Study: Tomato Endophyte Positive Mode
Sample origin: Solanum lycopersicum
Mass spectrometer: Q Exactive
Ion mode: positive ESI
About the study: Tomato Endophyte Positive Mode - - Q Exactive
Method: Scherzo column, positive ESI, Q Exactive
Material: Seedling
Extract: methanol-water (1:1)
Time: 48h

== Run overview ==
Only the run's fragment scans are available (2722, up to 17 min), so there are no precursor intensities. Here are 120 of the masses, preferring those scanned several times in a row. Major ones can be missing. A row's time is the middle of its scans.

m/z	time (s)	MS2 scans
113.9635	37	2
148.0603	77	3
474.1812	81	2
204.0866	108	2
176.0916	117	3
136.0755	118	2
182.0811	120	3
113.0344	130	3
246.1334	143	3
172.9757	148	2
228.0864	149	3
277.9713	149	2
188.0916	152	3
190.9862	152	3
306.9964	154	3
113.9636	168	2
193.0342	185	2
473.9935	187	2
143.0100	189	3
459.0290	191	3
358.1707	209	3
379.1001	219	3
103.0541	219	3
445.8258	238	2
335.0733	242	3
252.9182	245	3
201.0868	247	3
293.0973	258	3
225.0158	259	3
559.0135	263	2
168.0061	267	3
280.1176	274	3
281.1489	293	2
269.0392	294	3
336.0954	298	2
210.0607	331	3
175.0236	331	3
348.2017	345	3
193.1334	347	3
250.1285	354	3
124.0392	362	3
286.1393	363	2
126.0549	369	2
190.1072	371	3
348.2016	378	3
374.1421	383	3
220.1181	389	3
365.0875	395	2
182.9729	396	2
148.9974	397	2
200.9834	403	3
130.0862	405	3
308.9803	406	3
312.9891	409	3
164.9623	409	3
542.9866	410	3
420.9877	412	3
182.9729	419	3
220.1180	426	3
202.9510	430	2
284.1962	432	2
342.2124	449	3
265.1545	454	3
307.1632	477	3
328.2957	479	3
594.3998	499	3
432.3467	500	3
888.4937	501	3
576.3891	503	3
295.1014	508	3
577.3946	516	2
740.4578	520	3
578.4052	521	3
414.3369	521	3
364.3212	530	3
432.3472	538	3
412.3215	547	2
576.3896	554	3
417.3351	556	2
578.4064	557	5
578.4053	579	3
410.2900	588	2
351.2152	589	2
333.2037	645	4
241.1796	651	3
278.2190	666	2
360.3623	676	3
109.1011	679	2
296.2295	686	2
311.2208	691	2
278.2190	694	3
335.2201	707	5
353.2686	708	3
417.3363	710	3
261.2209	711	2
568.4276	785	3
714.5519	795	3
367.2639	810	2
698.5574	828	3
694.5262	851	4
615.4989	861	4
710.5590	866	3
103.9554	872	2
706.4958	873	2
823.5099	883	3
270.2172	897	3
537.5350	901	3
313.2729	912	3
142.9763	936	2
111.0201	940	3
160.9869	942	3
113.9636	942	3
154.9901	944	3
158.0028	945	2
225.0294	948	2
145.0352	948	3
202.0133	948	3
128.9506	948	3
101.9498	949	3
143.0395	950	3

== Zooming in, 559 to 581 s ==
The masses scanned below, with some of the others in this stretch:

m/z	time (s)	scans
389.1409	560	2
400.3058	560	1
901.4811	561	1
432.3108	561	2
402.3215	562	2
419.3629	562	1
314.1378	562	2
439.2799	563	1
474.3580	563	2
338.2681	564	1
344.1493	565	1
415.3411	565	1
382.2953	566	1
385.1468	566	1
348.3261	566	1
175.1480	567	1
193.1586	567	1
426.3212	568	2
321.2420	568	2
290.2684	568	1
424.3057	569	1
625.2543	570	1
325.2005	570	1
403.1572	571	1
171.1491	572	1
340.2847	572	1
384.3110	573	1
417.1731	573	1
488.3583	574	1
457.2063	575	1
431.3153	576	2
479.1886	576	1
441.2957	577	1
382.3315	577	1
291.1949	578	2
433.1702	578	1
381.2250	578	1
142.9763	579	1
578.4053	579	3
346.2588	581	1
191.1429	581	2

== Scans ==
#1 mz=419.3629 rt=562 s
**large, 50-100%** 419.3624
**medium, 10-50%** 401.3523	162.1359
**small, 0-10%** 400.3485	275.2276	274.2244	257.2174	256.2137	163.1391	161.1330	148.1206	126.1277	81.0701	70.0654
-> Formula C26H46N2O2 ([M+H]+), rings plus double bonds: 5. No structure assigned.
Peak assignments:
70.0654 C4H8N+
81.0701 C6H9+
126.1277 C8H16N+
161.1330 C12H17+
401.3523 C26H45N2O+
419.3624 C26H47N2O2+ (precursor)

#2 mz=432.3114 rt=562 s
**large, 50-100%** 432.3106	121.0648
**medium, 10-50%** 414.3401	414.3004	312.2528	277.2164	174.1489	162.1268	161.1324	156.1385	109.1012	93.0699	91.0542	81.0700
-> The ion is C26H42NO4+. (p = 0.99).
Peak assignments:
81.0700 C6H9+
91.0542 C7H7+
93.0699 C7H9+
109.1012 C8H13+
121.0648 C8H9O+
156.1385 C9H18NO+
161.1324 C12H17+
162.1268 C11H16N+
174.1489 C9H20NO2+
277.2164 C18H29O2+
312.2528 C18H34NO3+
414.3004 C26H40NO3+
432.3106 C26H42NO4+ (precursor)

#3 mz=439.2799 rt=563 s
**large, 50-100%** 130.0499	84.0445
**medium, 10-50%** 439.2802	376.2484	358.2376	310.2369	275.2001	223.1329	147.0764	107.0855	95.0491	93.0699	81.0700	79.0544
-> C23H39N2O6+; most likely C23H38N2O6 as [M+H]+. No structure assigned. (p = 0.79). Class: Carboxylic acids and derivatives.
Peak assignments:
79.0544 C6H7+
81.0700 C6H9+
84.0445 C4H6NO+
93.0699 C7H9+
95.0491 C6H7O+
107.0855 C8H11+
130.0499 C5H8NO3+
147.0764 C5H11N2O3+
223.1329 C13H19O3+
275.2001 C18H27O2+
310.2369 C18H32NO3+
358.2376 C22H32NO3+
376.2484 C22H34NO4+
439.2802 C23H39N2O6+ (precursor)

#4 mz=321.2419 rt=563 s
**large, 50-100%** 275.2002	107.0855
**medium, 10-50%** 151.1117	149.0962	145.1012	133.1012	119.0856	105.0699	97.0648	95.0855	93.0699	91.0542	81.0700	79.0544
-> Tentatively the lipid FA 18:4;O ethyl ester (C20H32O3, [M+H]+). (p = 0.69).
Peak assignments:
79.0544 C6H7+
81.0700 C6H9+
91.0542 C7H7+
93.0699 C7H9+
95.0855 C7H11+
97.0648 C6H9O+
105.0699 C8H9+
107.0855 C8H11+
119.0856 C9H11+
133.1012 C10H13+
145.1012 C11H13+
149.0962 C10H13O+
151.1117 C10H15O+
275.2002 C18H27O2+

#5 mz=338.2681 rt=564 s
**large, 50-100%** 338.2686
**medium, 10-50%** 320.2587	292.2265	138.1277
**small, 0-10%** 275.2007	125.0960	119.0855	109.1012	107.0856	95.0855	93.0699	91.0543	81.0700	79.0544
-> The ion is C20H36NO3+. (p = 0.99).
Peak assignments:
79.0544 C6H7+
81.0700 C6H9+
91.0543 C7H7+
93.0699 C7H9+
95.0855 C7H11+
107.0856 C8H11+
109.1012 C8H13+
119.0855 C9H11+
125.0960 C8H13O+
138.1277 C9H16N+
275.2007 C18H27O2+
292.2265 C18H30NO2+
320.2587 C20H34NO2+
338.2686 C20H36NO3+ (precursor)

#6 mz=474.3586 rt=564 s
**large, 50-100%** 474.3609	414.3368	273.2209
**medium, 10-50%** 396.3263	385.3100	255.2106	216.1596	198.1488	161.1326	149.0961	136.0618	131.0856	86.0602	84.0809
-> Precursor loses C2H4O2 to 414.3368. Ranked ion formulas (unconfirmed): C29H48NO4+ 0.89. Under C29H48NO4+: assigned product ions: 414.3368 C27H44NO2+, 396.3263 C27H42NO+, 385.3100 C26H41O2+, 273.2209 C19H29O+, 255.2106 C19H27+, 216.1596 C11H22NO3+, 198.1488 C11H20NO2+, 161.1326 C12H17+, 149.0961 C10H13O+, 131.0856 C10H11+, 86.0602 C4H8NO+, 84.0809 C5H10N+. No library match. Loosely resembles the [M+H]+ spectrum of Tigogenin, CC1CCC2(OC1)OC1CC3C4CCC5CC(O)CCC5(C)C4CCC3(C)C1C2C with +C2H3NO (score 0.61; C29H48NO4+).

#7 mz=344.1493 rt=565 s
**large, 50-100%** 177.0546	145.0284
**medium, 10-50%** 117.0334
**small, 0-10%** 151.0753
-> C19H21NO5, seen as [M+H]+. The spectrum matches n-feruloyl-3-methoxytyramine, COc1cc(C=CC(O)=NCCc2ccc(O)c(OC)c2)ccc1O (MSI level 2). (Cinnamic acids and derivatives).
Peak assignments:
117.0334 C8H5O+
145.0284 C9H5O2+
151.0753 C9H11O2+
177.0546 C10H9O3+

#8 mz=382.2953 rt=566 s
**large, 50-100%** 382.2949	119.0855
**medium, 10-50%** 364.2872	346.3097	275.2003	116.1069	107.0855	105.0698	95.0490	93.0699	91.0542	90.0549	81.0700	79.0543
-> The ion is C22H40NO4+. (p = 0.98).
Peak assignments:
79.0543 C6H7+
81.0700 C6H9+
90.0549 C3H8NO2+
91.0542 C7H7+
93.0699 C7H9+
95.0490 C6H7O+
105.0698 C8H9+
107.0855 C8H11+
116.1069 C6H14NO+
119.0855 C9H11+
382.2949 C22H40NO4+ (precursor)

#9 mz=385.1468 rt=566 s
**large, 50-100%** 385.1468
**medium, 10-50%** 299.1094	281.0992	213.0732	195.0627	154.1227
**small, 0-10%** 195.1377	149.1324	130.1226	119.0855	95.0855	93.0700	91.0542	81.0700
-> Tentative composition C16H26NaO9+. This scan alone may not settle the call. (p = 0.78).
Peak assignments:
81.0700 C6H9+
91.0542 C7H7+
93.0700 C7H9+
95.0855 C7H11+
119.0855 C9H11+
149.1324 C11H17+
195.0627 C8H12NaO4+
195.1377 C12H19O2+
213.0732 C8H14NaO5+
281.0992 C12H18NaO6+
299.1094 C12H20NaO7+
385.1468 C16H26NaO9+ (precursor)

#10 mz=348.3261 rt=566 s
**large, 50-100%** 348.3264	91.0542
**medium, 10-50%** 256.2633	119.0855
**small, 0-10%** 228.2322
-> The ion is C23H42NO+. (p = 0.99). Class: Benzene and substituted derivatives.
Peak assignments:
91.0542 C7H7+
119.0855 C9H11+
228.2322 C14H30NO+
256.2633 C16H34NO+
348.3264 C23H42NO+ (precursor)

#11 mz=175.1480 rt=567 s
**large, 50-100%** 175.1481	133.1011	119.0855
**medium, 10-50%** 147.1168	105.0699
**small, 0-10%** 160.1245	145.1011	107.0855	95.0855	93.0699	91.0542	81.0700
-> The ion is C13H19+. (p = 1.00).
Peak assignments:
81.0700 C6H9+
91.0542 C7H7+
93.0699 C7H9+
95.0855 C7H11+
105.0699 C8H9+
107.0855 C8H11+
119.0855 C9H11+
133.1011 C10H13+
145.1011 C11H13+
147.1168 C11H15+
175.1481 C13H19+ (precursor)

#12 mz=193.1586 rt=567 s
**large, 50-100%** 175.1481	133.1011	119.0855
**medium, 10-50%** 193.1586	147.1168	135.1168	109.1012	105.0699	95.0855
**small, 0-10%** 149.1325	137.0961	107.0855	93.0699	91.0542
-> The ion is C13H21O+. (p = 1.00).
Peak assignments:
91.0542 C7H7+
93.0699 C7H9+
95.0855 C7H11+
105.0699 C8H9+
107.0855 C8H11+
109.1012 C8H13+
119.0855 C9H11+
133.1011 C10H13+
135.1168 C10H15+
137.0961 C9H13O+
147.1168 C11H15+
149.1325 C11H17+
175.1481 C13H19+
193.1586 C13H21O+ (precursor)

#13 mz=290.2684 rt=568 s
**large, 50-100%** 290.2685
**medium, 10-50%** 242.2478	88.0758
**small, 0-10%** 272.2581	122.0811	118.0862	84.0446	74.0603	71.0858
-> Tentative composition C16H36NO3+. (p = 0.50).
Peak assignments:
71.0858 C5H11+
74.0603 C3H8NO+
84.0446 C4H6NO+
88.0758 C4H10NO+
118.0862 C5H12NO2+
122.0811 C4H12NO3+
242.2478 C15H32NO+
272.2581 C16H34NO2+
290.2685 C16H36NO3+ (precursor)

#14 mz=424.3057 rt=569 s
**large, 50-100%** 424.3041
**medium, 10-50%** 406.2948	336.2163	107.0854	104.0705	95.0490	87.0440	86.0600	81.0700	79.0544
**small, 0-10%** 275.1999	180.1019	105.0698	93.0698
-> The ion is C24H42NO5+. (p = 0.92).
Peak assignments:
79.0544 C6H7+
81.0700 C6H9+
86.0600 C4H8NO+
87.0440 C4H7O2+
93.0698 C7H9+
95.0490 C6H7O+
104.0705 C4H10NO2+
105.0698 C8H9+
107.0854 C8H11+
180.1019 C10H14NO2+
275.1999 C18H27O2+
336.2163 C19H30NO4+
406.2948 C24H40NO4+
424.3041 C24H42NO5+ (precursor)

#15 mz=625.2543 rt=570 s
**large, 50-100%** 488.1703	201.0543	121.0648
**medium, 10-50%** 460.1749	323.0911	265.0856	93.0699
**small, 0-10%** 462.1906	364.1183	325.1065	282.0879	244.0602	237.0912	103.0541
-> C36H37N2O8+; most likely C36H36N2O8 as [M+H]+. No structure assigned. (p = 0.97).
Peak assignments:
93.0699 C7H9+
103.0541 C8H7+
121.0648 C8H9O+
201.0543 C12H9O3+
237.0912 C16H13O2+
244.0602 C13H10NO4+
265.0856 C17H13O3+
323.0911 C19H15O5+
325.1065 C19H17O5+
364.1183 C21H18NO5+
460.1749 C27H26NO6+
462.1906 C27H28NO6+
488.1703 C28H26NO7+
Ranked candidates for C36H36N2O8 [M+H]+:
Cannabisin D, COc1cc(C2c3cc(O)c(OC)cc3C=C(C(=O)NCCc3ccc(O)cc3)C2C(=O)NCCc2ccc(O)cc2)ccc1O (10%)
Grossamide or its isomer, COc1cc(C2Oc3c(OC)cc(C=CC(=O)NCCc4ccc(O)cc4)cc3C2C(=O)NCCc2ccc(O)cc2)ccc1O (9%)
Heliotropamide, COc1cc(C=C2C(=O)N(CCc3ccc(O)cc3)C(c3ccc(O)c(OC)c3)C2C(=O)NCCc2ccc(O)cc2)ccc1O (5%)
COc1cc(C=C(C(=O)NCCc2ccc(O)cc2)C(=Cc2ccc(O)c(OC)c2)C(=O)NCCc2ccc(O)cc2)ccc1O (5%)
COc1cc(C2c3cc(O)c(OC)cc3C(=CC(=O)NCCc3ccc(O)cc3)C2C(=O)NCCc2ccc(O)cc2)ccc1O (5%)
none of these (66%)

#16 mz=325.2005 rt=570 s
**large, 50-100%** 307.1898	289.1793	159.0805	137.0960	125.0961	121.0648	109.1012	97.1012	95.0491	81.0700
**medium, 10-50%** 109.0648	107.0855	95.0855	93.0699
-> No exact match. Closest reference: FA 18:2;O3 ([M+H-H2O]+ 311.2217), shifted by +13.9793 (+O -H2). 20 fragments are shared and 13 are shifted. That gives C18H29O5+. Treat the relationship as a lead only.
Peak assignments:
81.0700 C6H9+
93.0699 C7H9+
95.0491 C6H7O+
95.0855 C7H11+
97.1012 C7H13+
107.0855 C8H11+
109.0648 C7H9O+
109.1012 C8H13+
121.0648 C8H9O+
125.0961 C8H13O+
137.0960 C9H13O+
159.0805 C11H11O+
289.1793 C18H25O3+
307.1898 C18H27O4+

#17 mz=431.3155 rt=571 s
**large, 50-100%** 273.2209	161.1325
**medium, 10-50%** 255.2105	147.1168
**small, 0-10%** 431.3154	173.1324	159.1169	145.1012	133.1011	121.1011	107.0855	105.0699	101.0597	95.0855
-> C27H43O4+; most likely C27H42O4 as [M+H]+. No structure assigned. (p = 0.94). Class: Steroids and steroid derivatives.
Peak assignments:
95.0855 C7H11+
101.0597 C5H9O2+
105.0699 C8H9+
107.0855 C8H11+
121.1011 C9H13+
133.1011 C10H13+
145.1012 C11H13+
147.1168 C11H15+
159.1169 C12H15+
161.1325 C12H17+
173.1324 C13H17+
255.2105 C19H27+
273.2209 C19H29O+
431.3154 C27H43O4+ (precursor)

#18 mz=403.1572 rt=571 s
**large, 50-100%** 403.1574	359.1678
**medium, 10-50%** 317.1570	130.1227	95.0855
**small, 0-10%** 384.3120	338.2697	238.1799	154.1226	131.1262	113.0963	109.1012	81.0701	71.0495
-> C16H28NaO10+; most likely C16H28O10 as [M+Na]+. No structure assigned. (p = 0.78).
Peak assignments:
71.0495 C4H7O+
81.0701 C6H9+
95.0855 C7H11+
109.1012 C8H13+
113.0963 C7H13O+
317.1570 C13H26NaO7+
359.1678 C15H28NaO8+
403.1574 C16H28NaO10+ (precursor)

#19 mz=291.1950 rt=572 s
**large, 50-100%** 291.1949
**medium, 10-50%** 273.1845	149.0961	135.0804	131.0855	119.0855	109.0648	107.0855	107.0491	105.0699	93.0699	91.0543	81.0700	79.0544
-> The ion is C18H27O3+. (p = 1.00).
Peak assignments:
79.0544 C6H7+
81.0700 C6H9+
91.0543 C7H7+
93.0699 C7H9+
105.0699 C8H9+
107.0491 C7H7O+
107.0855 C8H11+
109.0648 C7H9O+
119.0855 C9H11+
131.0855 C10H11+
135.0804 C9H11O+
149.0961 C10H13O+
273.1845 C18H25O2+
291.1949 C18H27O3+ (precursor)

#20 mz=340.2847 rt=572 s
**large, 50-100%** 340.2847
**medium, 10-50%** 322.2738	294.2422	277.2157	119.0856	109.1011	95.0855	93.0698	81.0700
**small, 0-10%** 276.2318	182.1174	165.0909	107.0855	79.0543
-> The ion is C20H38NO3+. (p = 1.00).
Peak assignments:
79.0543 C6H7+
81.0700 C6H9+
93.0698 C7H9+
95.0855 C7H11+
107.0855 C8H11+
109.1011 C8H13+
119.0856 C9H11+
165.0909 C10H13O2+
182.1174 C10H16NO2+
276.2318 C18H30NO+
277.2157 C18H29O2+
294.2422 C18H32NO2+
322.2738 C20H36NO2+
340.2847 C20H38NO3+ (precursor)

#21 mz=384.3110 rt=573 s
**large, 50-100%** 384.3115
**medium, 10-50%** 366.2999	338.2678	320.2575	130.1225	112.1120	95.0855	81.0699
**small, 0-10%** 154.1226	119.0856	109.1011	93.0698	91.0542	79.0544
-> The ion is C22H42NO4+. (p = 0.94).
Peak assignments:
79.0544 C6H7+
81.0699 C6H9+
91.0542 C7H7+
93.0698 C7H9+
95.0855 C7H11+
109.1011 C8H13+
112.1120 C7H14N+
119.0856 C9H11+
130.1225 C7H16NO+
154.1226 C9H16NO+
320.2575 C20H34NO2+
338.2678 C20H36NO3+
366.2999 C22H40NO3+
384.3115 C22H42NO4+ (precursor)

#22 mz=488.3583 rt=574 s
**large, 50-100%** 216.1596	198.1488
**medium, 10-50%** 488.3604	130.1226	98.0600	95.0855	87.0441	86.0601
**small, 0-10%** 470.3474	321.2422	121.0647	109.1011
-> Tentative composition C26H50NO7+. (p = 0.74).
Peak assignments:
86.0601 C4H8NO+
87.0441 C4H7O2+
95.0855 C7H11+
98.0600 C5H8NO+
109.1011 C8H13+
121.0647 C8H9O+
130.1226 C7H16NO+
198.1488 C11H20NO2+
216.1596 C11H22NO3+
470.3474 C26H48NO6+
488.3604 C26H50NO7+ (precursor)

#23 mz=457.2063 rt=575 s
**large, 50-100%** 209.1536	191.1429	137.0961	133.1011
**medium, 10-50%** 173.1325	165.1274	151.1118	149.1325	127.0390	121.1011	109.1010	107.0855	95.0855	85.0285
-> C22H33O10+; most likely C22H32O10 as [M+H]+. No structure assigned. (p = 0.95). Class: Fatty Acyls.
Peak assignments:
85.0285 C4H5O2+
95.0855 C7H11+
107.0855 C8H11+
109.1010 C8H13+
121.1011 C9H13+
127.0390 C6H7O3+
133.1011 C10H13+
137.0961 C9H13O+
149.1325 C11H17+
151.1118 C10H15O+
165.1274 C11H17O+
173.1325 C13H17+
191.1429 C13H19O+
209.1536 C13H21O2+
Ranked candidates for C22H32O10 [M+H]+:
CC1=CC(=O)CC(C)(C)C1C=CC(C)OC1OC(COC(=O)CC(=O)O)C(O)C(O)C1O (in silico) (19%)
none of these (81%)

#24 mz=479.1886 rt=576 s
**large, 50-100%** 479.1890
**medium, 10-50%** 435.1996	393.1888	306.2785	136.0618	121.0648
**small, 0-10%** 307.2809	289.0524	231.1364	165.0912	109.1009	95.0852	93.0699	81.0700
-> Appears at about the same time as scan 23, and together they fit one molecule, C22H32O10, as [M+H]+ there and [M+Na]+ here. That would make the ion C22H32NaO10+.
Peak assignments:
81.0700 C6H9+
93.0699 C7H9+
95.0852 C7H11+
109.1009 C8H13+
121.0648 C8H9O+
165.0912 C10H13O2+
231.1364 C13H20NaO2+
289.0524 C9H14NaO9+
393.1888 C19H30NaO7+
435.1996 C21H32NaO8+
479.1890 C22H32NaO10+ (precursor)

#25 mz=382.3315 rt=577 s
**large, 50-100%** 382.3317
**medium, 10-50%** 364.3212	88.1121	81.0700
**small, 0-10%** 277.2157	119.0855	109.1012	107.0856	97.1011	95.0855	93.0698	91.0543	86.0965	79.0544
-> C23H44NO3+; most likely C23H43NO3 as [M+H]+. No structure assigned. (p = 0.82).
Peak assignments:
79.0544 C6H7+
81.0700 C6H9+
86.0965 C5H12N+
88.1121 C5H14N+
91.0543 C7H7+
93.0698 C7H9+
95.0855 C7H11+
97.1011 C7H13+
107.0856 C8H11+
109.1012 C8H13+
119.0855 C9H11+
364.3212 C23H42NO2+
382.3317 C23H44NO3+ (precursor)

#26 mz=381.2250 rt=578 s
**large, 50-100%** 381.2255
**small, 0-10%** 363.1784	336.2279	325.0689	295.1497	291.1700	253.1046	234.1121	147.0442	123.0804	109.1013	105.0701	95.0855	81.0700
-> Small ions: 123.0804 C8H11O+, 109.1013 C8H13+, 105.0701 C8H9+, 95.0855 C7H11+, 81.0700 C6H9+. No formula scored well. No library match.

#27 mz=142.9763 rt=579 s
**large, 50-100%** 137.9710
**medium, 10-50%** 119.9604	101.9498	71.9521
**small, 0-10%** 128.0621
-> Likely inorganic or metal-containing ion. (p = 0.80)

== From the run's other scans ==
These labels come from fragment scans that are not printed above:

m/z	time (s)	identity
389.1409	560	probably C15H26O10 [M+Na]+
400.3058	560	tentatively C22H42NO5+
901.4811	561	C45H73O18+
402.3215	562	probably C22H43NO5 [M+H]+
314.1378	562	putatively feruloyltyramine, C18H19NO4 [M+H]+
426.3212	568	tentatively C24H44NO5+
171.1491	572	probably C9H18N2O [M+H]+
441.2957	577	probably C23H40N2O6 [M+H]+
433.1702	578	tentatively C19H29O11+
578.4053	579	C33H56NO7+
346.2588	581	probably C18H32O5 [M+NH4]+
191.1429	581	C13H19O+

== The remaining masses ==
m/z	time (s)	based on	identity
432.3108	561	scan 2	C26H42NO4+
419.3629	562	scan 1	probably C26H46N2O2 [M+H]+
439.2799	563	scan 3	probably C23H38N2O6 [M+H]+
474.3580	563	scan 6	unlabelled
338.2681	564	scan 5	C20H36NO3+
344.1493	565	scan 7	putatively n-feruloyl-3-methoxytyramine, C19H21NO5 [M+H]+
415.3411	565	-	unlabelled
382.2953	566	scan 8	C22H40NO4+
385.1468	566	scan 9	tentatively C16H26NaO9+
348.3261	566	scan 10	C23H42NO+
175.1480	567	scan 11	C13H19+
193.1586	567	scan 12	C13H21O+
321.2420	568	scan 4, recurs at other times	tentatively FA 18:4;O ethyl ester, C20H32O3 [M+H]+ (perhaps background, or a peak's tail)
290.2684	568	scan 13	tentatively C16H36NO3+
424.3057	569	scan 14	C24H42NO5+
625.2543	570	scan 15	probably C36H36N2O8 [M+H]+
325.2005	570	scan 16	C18H29O5+
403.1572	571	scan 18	probably C16H28O10 [M+Na]+
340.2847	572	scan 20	C20H38NO3+
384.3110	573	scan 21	C22H42NO4+
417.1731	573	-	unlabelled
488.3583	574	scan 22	tentatively C26H50NO7+
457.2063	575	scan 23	probably C22H32O10 [M+H]+
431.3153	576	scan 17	probably C27H42O4 [M+H]+
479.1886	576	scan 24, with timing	probably [M+Na]+ of the molecule that gives 457.2063 (C22H32O10)
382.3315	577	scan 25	probably C23H43NO3 [M+H]+
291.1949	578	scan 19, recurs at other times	C18H27O3+ (perhaps background, or a peak's tail)
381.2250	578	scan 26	unlabelled
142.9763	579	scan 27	probably an inorganic or metal-containing ion

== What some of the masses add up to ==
- At 575 s, 2 masses probably come from one molecule, C22H32O10: 457.2063 [M+H]+ and 479.1886 [M+Na]+.